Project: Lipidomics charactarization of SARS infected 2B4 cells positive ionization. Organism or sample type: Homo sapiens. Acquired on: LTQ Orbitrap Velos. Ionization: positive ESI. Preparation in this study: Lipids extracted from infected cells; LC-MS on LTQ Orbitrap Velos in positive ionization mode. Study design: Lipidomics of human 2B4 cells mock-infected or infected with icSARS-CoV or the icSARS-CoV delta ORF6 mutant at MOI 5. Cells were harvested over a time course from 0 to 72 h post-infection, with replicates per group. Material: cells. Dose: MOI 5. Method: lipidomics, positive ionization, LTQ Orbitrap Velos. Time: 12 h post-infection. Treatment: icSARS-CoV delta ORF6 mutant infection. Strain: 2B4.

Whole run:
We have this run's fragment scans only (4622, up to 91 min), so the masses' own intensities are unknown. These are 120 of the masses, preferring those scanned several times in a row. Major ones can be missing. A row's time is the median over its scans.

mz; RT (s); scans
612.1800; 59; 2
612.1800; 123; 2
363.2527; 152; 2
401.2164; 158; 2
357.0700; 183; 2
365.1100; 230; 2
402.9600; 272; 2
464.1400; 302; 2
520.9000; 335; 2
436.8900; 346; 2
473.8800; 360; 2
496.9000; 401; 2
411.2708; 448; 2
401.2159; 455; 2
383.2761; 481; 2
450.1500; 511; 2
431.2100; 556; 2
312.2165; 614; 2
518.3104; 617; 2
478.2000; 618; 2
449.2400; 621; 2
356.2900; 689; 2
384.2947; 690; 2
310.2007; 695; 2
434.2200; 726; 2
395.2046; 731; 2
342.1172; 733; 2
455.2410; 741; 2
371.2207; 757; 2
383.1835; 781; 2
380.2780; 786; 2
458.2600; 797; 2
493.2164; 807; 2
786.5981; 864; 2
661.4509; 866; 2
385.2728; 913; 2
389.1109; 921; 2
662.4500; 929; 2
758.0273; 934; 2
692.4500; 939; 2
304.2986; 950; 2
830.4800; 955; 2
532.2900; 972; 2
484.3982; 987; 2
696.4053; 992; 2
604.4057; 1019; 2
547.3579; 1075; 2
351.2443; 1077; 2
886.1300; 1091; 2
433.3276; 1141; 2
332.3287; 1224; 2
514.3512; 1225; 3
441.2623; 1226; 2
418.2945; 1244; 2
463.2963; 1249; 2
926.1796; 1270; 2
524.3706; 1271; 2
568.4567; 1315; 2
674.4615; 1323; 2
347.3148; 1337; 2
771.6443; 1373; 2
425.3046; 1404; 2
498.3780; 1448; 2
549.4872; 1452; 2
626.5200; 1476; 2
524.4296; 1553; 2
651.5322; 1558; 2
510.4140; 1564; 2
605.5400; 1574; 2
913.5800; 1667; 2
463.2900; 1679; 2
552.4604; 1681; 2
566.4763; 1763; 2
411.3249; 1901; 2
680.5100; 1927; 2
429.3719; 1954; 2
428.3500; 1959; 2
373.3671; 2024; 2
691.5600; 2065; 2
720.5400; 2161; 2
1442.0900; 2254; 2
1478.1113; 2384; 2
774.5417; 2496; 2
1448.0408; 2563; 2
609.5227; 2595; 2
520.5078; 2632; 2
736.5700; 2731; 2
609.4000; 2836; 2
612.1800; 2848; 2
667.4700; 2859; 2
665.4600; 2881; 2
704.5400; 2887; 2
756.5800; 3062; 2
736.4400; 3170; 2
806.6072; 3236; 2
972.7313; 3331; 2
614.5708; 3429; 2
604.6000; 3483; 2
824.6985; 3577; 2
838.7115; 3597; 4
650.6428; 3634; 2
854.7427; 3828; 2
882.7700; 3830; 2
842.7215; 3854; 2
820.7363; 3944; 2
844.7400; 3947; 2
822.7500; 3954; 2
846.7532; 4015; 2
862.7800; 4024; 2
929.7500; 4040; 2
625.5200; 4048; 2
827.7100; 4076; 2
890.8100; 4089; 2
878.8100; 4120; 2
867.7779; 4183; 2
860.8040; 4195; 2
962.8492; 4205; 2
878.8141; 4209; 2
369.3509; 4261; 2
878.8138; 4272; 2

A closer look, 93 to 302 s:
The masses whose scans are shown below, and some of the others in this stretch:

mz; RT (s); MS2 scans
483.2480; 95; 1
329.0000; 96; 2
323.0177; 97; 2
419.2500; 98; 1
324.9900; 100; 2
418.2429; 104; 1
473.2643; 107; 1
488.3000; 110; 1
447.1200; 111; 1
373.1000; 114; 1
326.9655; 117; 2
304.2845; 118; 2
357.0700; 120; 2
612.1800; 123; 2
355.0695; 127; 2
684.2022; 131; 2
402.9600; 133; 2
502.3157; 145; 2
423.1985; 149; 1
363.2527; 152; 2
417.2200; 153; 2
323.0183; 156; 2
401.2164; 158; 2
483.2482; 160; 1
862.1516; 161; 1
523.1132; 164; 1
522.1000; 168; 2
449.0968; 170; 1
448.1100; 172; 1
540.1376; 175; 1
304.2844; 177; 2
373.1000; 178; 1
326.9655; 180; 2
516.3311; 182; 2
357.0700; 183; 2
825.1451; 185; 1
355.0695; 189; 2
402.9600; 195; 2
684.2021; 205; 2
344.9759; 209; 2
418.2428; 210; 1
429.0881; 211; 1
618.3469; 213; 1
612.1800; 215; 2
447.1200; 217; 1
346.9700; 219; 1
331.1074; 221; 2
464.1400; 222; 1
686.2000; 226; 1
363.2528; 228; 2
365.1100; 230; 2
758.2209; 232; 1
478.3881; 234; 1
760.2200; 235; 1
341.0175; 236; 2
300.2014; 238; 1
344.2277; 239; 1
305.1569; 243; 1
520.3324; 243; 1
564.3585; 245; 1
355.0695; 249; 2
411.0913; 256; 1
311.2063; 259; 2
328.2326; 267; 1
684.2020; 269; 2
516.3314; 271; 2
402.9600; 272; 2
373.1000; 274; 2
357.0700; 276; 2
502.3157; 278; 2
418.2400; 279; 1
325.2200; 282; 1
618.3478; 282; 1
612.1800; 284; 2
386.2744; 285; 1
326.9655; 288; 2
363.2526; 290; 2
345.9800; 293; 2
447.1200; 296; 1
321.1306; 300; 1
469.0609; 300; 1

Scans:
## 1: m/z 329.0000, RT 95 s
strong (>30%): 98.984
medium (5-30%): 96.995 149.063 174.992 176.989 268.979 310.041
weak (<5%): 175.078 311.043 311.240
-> [M+K]+ of C10H14N2O4S2; a weak lead is sultiame, NS(=O)(=O)c1ccc(N2CCCCS2(=O)=O)cc1 or something close to it. Confidence 0.50.
Peak formulas, by exact mass: 96.995 = CH5O3S+; 98.984 = C2H4KO2+; 149.063 = C6H13O2S+; 176.989 = C6H6KN2S+
Candidates for C10H14N2O4S2 [M+K]+, with the chance of each: sultiame, NS(=O)(=O)c1ccc(N2CCCCS2(=O)=O)cc1 0.43; something else 0.57

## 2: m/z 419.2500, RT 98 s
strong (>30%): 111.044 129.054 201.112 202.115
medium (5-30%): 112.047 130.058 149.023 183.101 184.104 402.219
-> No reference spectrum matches. No confident formula. Small ions: 111.044 C6H7O2+.

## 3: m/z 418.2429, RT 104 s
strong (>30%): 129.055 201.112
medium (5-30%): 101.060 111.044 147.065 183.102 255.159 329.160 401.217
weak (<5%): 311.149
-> Composition C20H36NO8+; not identified further. Confidence 1.00.
Peak formulas, by exact mass: 101.060 = C5H9O2+; 111.044 = C6H7O2+; 129.055 = C6H9O3+; 147.065 = C6H11O4+; 183.102 = C10H15O3+; 201.112 = C10H17O4+; 255.159 = C14H23O4+; 329.160 = C16H25O7+; 401.217 = C20H33O8+

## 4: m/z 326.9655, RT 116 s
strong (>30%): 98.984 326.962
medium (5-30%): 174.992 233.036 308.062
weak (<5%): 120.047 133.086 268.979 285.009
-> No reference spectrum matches. No confident formula.

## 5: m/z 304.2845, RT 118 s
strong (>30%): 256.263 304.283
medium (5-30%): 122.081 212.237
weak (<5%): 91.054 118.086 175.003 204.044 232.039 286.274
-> [M+H]+ of C17H37NO3; a weak lead is N,N-bis(2-hydroxyethyl)tridecan-1-amine oxide, CCCCCCCCCCCCC[N+]([O-])(CCO)CCO or something close to it. Confidence 0.66. Class: Organonitrogen compounds.
Peak formulas, by exact mass: 91.054 = C7H7+; 118.086 = C5H12NO2+; 122.081 = C4H12NO3+; 212.237 = C14H30N+; 256.263 = C16H34NO+; 286.274 = C17H36NO2+; 304.283 = C17H38NO3+ precursor

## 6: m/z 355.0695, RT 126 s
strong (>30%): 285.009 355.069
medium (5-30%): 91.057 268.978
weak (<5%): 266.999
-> Reads as siloxane background ion. Confidence 0.95.

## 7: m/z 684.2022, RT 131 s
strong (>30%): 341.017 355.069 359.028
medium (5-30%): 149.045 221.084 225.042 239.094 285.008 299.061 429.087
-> Reads as siloxane background ion. Confidence 0.95.

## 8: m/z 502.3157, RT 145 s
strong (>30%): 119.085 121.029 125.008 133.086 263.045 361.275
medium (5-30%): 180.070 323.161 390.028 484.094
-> Ion formula probably C29H44NO6+. A better scan would help confirm this. Confidence 0.69.
Peak formulas, by exact mass: 119.085 = C9H11+; 121.029 = C7H5O2+; 361.275 = C26H35N+•

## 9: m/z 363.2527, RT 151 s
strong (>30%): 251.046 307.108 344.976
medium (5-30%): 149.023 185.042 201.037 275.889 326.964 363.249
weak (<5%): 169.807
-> Ion formula probably C22H35O4+. Some main peaks are unassigned, so the spectrum may be mixed.

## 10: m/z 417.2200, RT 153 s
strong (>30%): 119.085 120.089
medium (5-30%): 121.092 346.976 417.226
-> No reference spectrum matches. Ranked ion formulas (unconfirmed): C23H33N2O3S+, score 0.10. Small ions: 119.085 C9H11+.

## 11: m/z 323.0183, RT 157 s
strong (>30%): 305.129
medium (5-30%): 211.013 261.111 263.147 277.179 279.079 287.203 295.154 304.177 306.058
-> Ion formula probably C9H13N2O7P2+. A better scan would help confirm this. Some main peaks are unassigned, so the spectrum may be mixed.

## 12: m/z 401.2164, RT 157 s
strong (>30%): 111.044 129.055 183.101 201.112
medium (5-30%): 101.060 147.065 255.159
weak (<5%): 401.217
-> Composition C20H33O8+; not identified further. Confidence 1.00. Class: Carboxylic acids and derivatives.
Peak formulas, by exact mass: 101.060 = C5H9O2+; 111.044 = C6H7O2+; 129.055 = C6H9O3+; 147.065 = C6H11O4+; 183.101 = C10H15O3+; 201.112 = C10H17O4+; 255.159 = C14H23O4+; 401.217 = C20H33O8+ precursor

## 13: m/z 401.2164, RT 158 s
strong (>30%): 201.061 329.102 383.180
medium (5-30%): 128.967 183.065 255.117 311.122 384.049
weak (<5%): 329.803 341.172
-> Composition C20H33O8+; not identified further. A better scan would help confirm this. Some main peaks are unassigned, so the spectrum may be mixed.

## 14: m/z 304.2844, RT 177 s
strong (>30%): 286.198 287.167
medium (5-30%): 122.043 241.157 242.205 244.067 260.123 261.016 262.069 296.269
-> Composition C17H38NO3+; not identified further. A better scan would help confirm this. Some main peaks are unassigned, so the spectrum may be mixed.

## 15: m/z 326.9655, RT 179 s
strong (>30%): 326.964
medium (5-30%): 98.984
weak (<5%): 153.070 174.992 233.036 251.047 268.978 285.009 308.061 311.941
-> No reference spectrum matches. No confident formula.

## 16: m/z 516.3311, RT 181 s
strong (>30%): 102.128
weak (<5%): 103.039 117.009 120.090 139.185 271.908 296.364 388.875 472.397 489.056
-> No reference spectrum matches. Ranked ion formulas (unconfirmed): C30H46NO6+, score 0.11. Small ions: 102.128 C6H16N+.

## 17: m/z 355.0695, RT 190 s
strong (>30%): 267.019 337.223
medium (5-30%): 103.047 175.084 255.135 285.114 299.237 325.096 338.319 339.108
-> Reads as siloxane background ion. A better scan would help confirm this. Confidence 0.93.

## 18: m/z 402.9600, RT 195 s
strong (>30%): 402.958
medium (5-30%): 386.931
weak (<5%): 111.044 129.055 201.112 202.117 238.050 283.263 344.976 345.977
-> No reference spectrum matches. No confident formula. Small ions: 129.055 C6H9O3+, 111.044 C6H7O2+.

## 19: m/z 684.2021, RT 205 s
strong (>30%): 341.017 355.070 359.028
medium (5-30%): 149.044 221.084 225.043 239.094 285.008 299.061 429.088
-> Reads as siloxane background ion. Confidence 0.95.

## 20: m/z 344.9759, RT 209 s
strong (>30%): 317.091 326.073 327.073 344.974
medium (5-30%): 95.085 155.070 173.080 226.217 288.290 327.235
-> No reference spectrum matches. No confident formula. Small ions: 95.085 C7H11+.

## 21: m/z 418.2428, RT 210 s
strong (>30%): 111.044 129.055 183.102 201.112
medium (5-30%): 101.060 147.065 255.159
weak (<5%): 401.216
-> Composition C20H36NO8+; not identified further. Confidence 1.00.
Peak formulas, by exact mass: 101.060 = C5H9O2+; 111.044 = C6H7O2+; 129.055 = C6H9O3+; 147.065 = C6H11O4+; 183.102 = C10H15O3+; 201.112 = C10H17O4+; 255.159 = C14H23O4+

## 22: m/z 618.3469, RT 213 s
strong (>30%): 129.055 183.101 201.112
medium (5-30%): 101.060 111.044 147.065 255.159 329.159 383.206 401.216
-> (AA-BD)3 cyclic, O=C1CCCCC(=O)OCCCCOC(=O)CCCCC(=O)OCCCCOC(=O)CCCCC(=O)OCCCCO1 or a close isomer (C30H48O12, [M+NH4]+). Confidence 0.93. Class: Carboxylic acids and derivatives.
Peak formulas, by exact mass: 101.060 = C5H9O2+; 111.044 = C6H7O2+; 129.055 = C6H9O3+; 147.065 = C6H11O4+; 183.101 = C10H15O3+; 201.112 = C10H17O4+; 255.159 = C14H23O4+; 329.159 = C16H25O7+; 383.206 = C20H31O7+; 401.216 = C20H33O8+
Candidates for C30H48O12 [M+NH4]+, with the chance of each: (AA-BD)3 cyclic, O=C1CCCCC(=O)OCCCCOC(=O)CCCCC(=O)OCCCCOC(=O)CCCCC(=O)OCCCCO1 0.41; something else 0.59

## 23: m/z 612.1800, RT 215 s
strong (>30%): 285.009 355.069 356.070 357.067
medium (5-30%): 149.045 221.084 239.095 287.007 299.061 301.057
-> Reads as siloxane background ion. A better scan would help confirm this. Confidence 0.80.

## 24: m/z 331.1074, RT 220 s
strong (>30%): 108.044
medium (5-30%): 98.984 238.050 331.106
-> Likely formula C20H14N2O3 ([M+H]+, ion C20H15N2O3+). Confidence 0.92.
Peak formulas, by exact mass: 108.044 = C6H6NO+; 238.050 = C14H8NO3+; 331.106 = C20H15N2O3+ precursor

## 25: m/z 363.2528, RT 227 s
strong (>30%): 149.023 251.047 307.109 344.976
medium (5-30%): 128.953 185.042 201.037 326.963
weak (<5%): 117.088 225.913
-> Ion formula probably C22H35O4+. Some main peaks are unassigned, so the spectrum may be mixed.

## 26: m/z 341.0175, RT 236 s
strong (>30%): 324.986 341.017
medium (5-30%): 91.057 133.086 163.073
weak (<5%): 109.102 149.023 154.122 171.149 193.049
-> Reads as inorganic or metal-containing ion. A better scan would help confirm this. Confidence 0.78.

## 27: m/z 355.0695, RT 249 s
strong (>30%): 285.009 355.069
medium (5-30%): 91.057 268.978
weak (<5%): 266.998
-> Reads as siloxane background ion. Confidence 0.95.

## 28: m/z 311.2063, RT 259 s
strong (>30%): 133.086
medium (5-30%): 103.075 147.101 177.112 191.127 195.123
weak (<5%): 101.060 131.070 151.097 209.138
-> Likely formula C14H30O7 ([M+H]+, ion C14H31O7+). Confidence 0.89. Class: Organooxygen compounds.
Peak formulas, by exact mass: 103.075 = C5H11O2+; 133.086 = C6H13O3+; 147.101 = C7H15O3+; 151.097 = C6H15O4+; 177.112 = C8H17O4+; 191.127 = C9H19O4+; 195.123 = C8H19O5+
Candidates for C14H30O7 [M+H]+, with the chance of each: COCCOCCOCCOCCOCCOCCOC 0.24; OCCCOCCOCCOCCOCCOCCCO 0.06; CC(O)COC(C)COCCOCCOCCOCCO (in silico) 0.03; CC(O)COCCOCCOCCOCCOCC(C)O (in silico) 0.03; something else 0.64

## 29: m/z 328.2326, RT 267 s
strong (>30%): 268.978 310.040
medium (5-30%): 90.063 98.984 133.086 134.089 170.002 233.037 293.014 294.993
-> Ion formula probably C14H34NO7+. This ion alone may not settle the call.

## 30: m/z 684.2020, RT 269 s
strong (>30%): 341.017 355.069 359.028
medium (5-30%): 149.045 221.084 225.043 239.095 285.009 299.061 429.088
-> Reads as siloxane background ion. Confidence 0.95.

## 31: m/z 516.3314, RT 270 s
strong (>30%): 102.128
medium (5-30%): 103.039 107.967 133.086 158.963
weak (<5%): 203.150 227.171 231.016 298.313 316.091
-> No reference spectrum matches. No confident formula. Small ions: 103.039 C4H7O3+, 102.128 C6H16N+.

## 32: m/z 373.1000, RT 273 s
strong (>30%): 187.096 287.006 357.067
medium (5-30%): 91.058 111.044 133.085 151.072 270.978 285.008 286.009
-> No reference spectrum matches. No confident formula. Small ions: 111.044 C6H7O2+.

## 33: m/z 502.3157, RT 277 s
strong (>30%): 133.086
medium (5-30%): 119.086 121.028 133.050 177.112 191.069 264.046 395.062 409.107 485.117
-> Ion formula probably C29H44NO6+. A better scan would help confirm this. Confidence 0.70.
Peak formulas, by exact mass: 119.086 = C9H11+; 121.028 = C7H5O2+; 133.050 = C5H9O4+; 191.069 = C11H11O3+

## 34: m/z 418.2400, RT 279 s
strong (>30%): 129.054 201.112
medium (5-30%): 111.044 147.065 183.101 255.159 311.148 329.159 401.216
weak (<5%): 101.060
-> Composition C20H36NO8+; not identified further. Confidence 1.00.
Peak formulas, by exact mass: 101.060 = C5H9O2+; 111.044 = C6H7O2+; 129.054 = C6H9O3+; 147.065 = C6H11O4+; 183.101 = C10H15O3+; 201.112 = C10H17O4+; 255.159 = C14H23O4+; 329.159 = C16H25O7+; 401.216 = C20H33O8+

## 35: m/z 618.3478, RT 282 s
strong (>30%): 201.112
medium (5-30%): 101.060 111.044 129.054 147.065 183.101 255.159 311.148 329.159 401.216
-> (AA-BD)3 cyclic, O=C1CCCCC(=O)OCCCCOC(=O)CCCCC(=O)OCCCCOC(=O)CCCCC(=O)OCCCCO1 or a close isomer (C30H48O12, [M+NH4]+). Confidence 0.93. Class: Carboxylic acids and derivatives.
Peak formulas, by exact mass: 101.060 = C5H9O2+; 111.044 = C6H7O2+; 129.054 = C6H9O3+; 147.065 = C6H11O4+; 183.101 = C10H15O3+; 201.112 = C10H17O4+; 255.159 = C14H23O4+; 311.148 = C16H23O6+; 329.159 = C16H25O7+; 401.216 = C20H33O8+
Candidates for C30H48O12 [M+NH4]+, with the chance of each: (AA-BD)3 cyclic, O=C1CCCCC(=O)OCCCCOC(=O)CCCCC(=O)OCCCCOC(=O)CCCCC(=O)OCCCCO1 0.41; something else 0.59

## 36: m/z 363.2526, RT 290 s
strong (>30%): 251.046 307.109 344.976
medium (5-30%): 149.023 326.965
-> Ion formula probably C22H35O4+. Some main peaks are unassigned, so the spectrum may be mixed.

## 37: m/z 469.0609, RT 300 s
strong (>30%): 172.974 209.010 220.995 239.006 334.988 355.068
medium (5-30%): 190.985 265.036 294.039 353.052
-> Reads as metal adduct ion. Confidence 0.51.

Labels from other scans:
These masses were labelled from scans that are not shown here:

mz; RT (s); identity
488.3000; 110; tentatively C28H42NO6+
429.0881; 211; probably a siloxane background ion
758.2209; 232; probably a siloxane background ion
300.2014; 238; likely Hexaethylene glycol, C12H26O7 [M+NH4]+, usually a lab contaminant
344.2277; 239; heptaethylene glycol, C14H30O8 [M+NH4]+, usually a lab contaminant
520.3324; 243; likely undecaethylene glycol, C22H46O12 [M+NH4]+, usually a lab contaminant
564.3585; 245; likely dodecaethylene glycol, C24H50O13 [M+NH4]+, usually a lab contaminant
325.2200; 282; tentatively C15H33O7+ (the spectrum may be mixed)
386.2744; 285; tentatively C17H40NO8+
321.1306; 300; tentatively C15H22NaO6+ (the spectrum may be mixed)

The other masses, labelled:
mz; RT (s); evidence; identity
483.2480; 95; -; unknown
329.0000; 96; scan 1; tentatively sultiame or an isomer, C10H14N2O4S2 [M+K]+
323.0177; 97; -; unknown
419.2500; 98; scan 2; unknown
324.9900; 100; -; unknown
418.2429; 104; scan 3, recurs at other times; C20H36NO8+ (perhaps background, or a peak's tail)
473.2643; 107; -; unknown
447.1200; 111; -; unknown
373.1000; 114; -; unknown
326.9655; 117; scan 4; unknown
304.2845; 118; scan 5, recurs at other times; tentatively N,N-bis(2-hydroxyethyl)tridecan-1-amine oxide or an isomer, C17H37NO3 [M+H]+, usually a lab contaminant (perhaps background, or a peak's tail)
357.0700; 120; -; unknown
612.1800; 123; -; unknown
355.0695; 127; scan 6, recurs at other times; probably a siloxane background ion (perhaps background, or a peak's tail)
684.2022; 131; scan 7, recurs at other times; probably a siloxane background ion (perhaps background, or a peak's tail)
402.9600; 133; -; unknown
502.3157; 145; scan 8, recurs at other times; tentatively C29H44NO6+ (perhaps background, or a peak's tail)
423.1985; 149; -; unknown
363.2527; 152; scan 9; tentatively C22H35O4+ (the spectrum may be mixed)
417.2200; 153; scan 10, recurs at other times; unknown (perhaps background, or a peak's tail)
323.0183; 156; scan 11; tentatively C9H13N2O7P2+ (the spectrum may be mixed)
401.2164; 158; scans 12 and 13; C20H33O8+
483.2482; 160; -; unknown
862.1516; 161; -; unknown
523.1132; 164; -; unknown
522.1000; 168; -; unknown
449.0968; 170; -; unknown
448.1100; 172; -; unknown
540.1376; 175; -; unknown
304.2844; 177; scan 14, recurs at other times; probably C17H38NO3+ (the spectrum may be mixed) (perhaps background, or a peak's tail)
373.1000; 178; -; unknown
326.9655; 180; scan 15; unknown
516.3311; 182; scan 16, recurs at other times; unknown (perhaps background, or a peak's tail)
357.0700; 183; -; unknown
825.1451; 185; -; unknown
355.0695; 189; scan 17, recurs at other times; probably a siloxane background ion (perhaps background, or a peak's tail)
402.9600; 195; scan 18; unknown
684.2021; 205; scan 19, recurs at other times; probably a siloxane background ion (perhaps background, or a peak's tail)
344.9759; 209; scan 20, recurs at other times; unknown (perhaps background, or a peak's tail)
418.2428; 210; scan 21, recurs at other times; C20H36NO8+ (perhaps background, or a peak's tail)
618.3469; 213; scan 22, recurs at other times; (AA-BD)3 cyclic or an isomer, C30H48O12 [M+NH4]+, usually a lab contaminant (perhaps background, or a peak's tail)
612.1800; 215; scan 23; probably a siloxane background ion
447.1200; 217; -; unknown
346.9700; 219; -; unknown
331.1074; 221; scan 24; probably C20H14N2O3 [M+H]+
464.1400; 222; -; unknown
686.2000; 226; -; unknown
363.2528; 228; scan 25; tentatively C22H35O4+ (the spectrum may be mixed)
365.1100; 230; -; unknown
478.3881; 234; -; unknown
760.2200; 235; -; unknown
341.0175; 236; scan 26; probably an inorganic or metal-containing ion
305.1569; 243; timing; probably [M+Na]+ of the molecule that gives 300.2014 (likely Hexaethylene glycol), usually a lab contaminant
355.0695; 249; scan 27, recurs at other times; probably a siloxane background ion (perhaps background, or a peak's tail)
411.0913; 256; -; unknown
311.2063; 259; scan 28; probably C14H30O7 [M+H]+
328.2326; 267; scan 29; tentatively C14H34NO7+
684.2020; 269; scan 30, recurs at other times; probably a siloxane background ion (perhaps background, or a peak's tail)
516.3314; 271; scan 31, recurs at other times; unknown (perhaps background, or a peak's tail)
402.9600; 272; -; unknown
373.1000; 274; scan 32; unknown
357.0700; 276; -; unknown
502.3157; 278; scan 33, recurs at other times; tentatively C29H44NO6+ (perhaps background, or a peak's tail)
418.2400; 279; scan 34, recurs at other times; C20H36NO8+ (perhaps background, or a peak's tail)
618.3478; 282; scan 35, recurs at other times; (AA-BD)3 cyclic or an isomer, C30H48O12 [M+NH4]+, usually a lab contaminant (perhaps background, or a peak's tail)
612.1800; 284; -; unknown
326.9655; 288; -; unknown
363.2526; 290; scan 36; tentatively C22H35O4+ (the spectrum may be mixed)
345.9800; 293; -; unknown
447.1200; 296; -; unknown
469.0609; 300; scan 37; probably a metal adduct ion

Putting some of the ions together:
- At 238 s, 2 masses probably come from one molecule, likely Hexaethylene glycol (C12H26O7), usually a lab contaminant: 300.2014 [M+NH4]+ and 305.1569 [M+Na]+.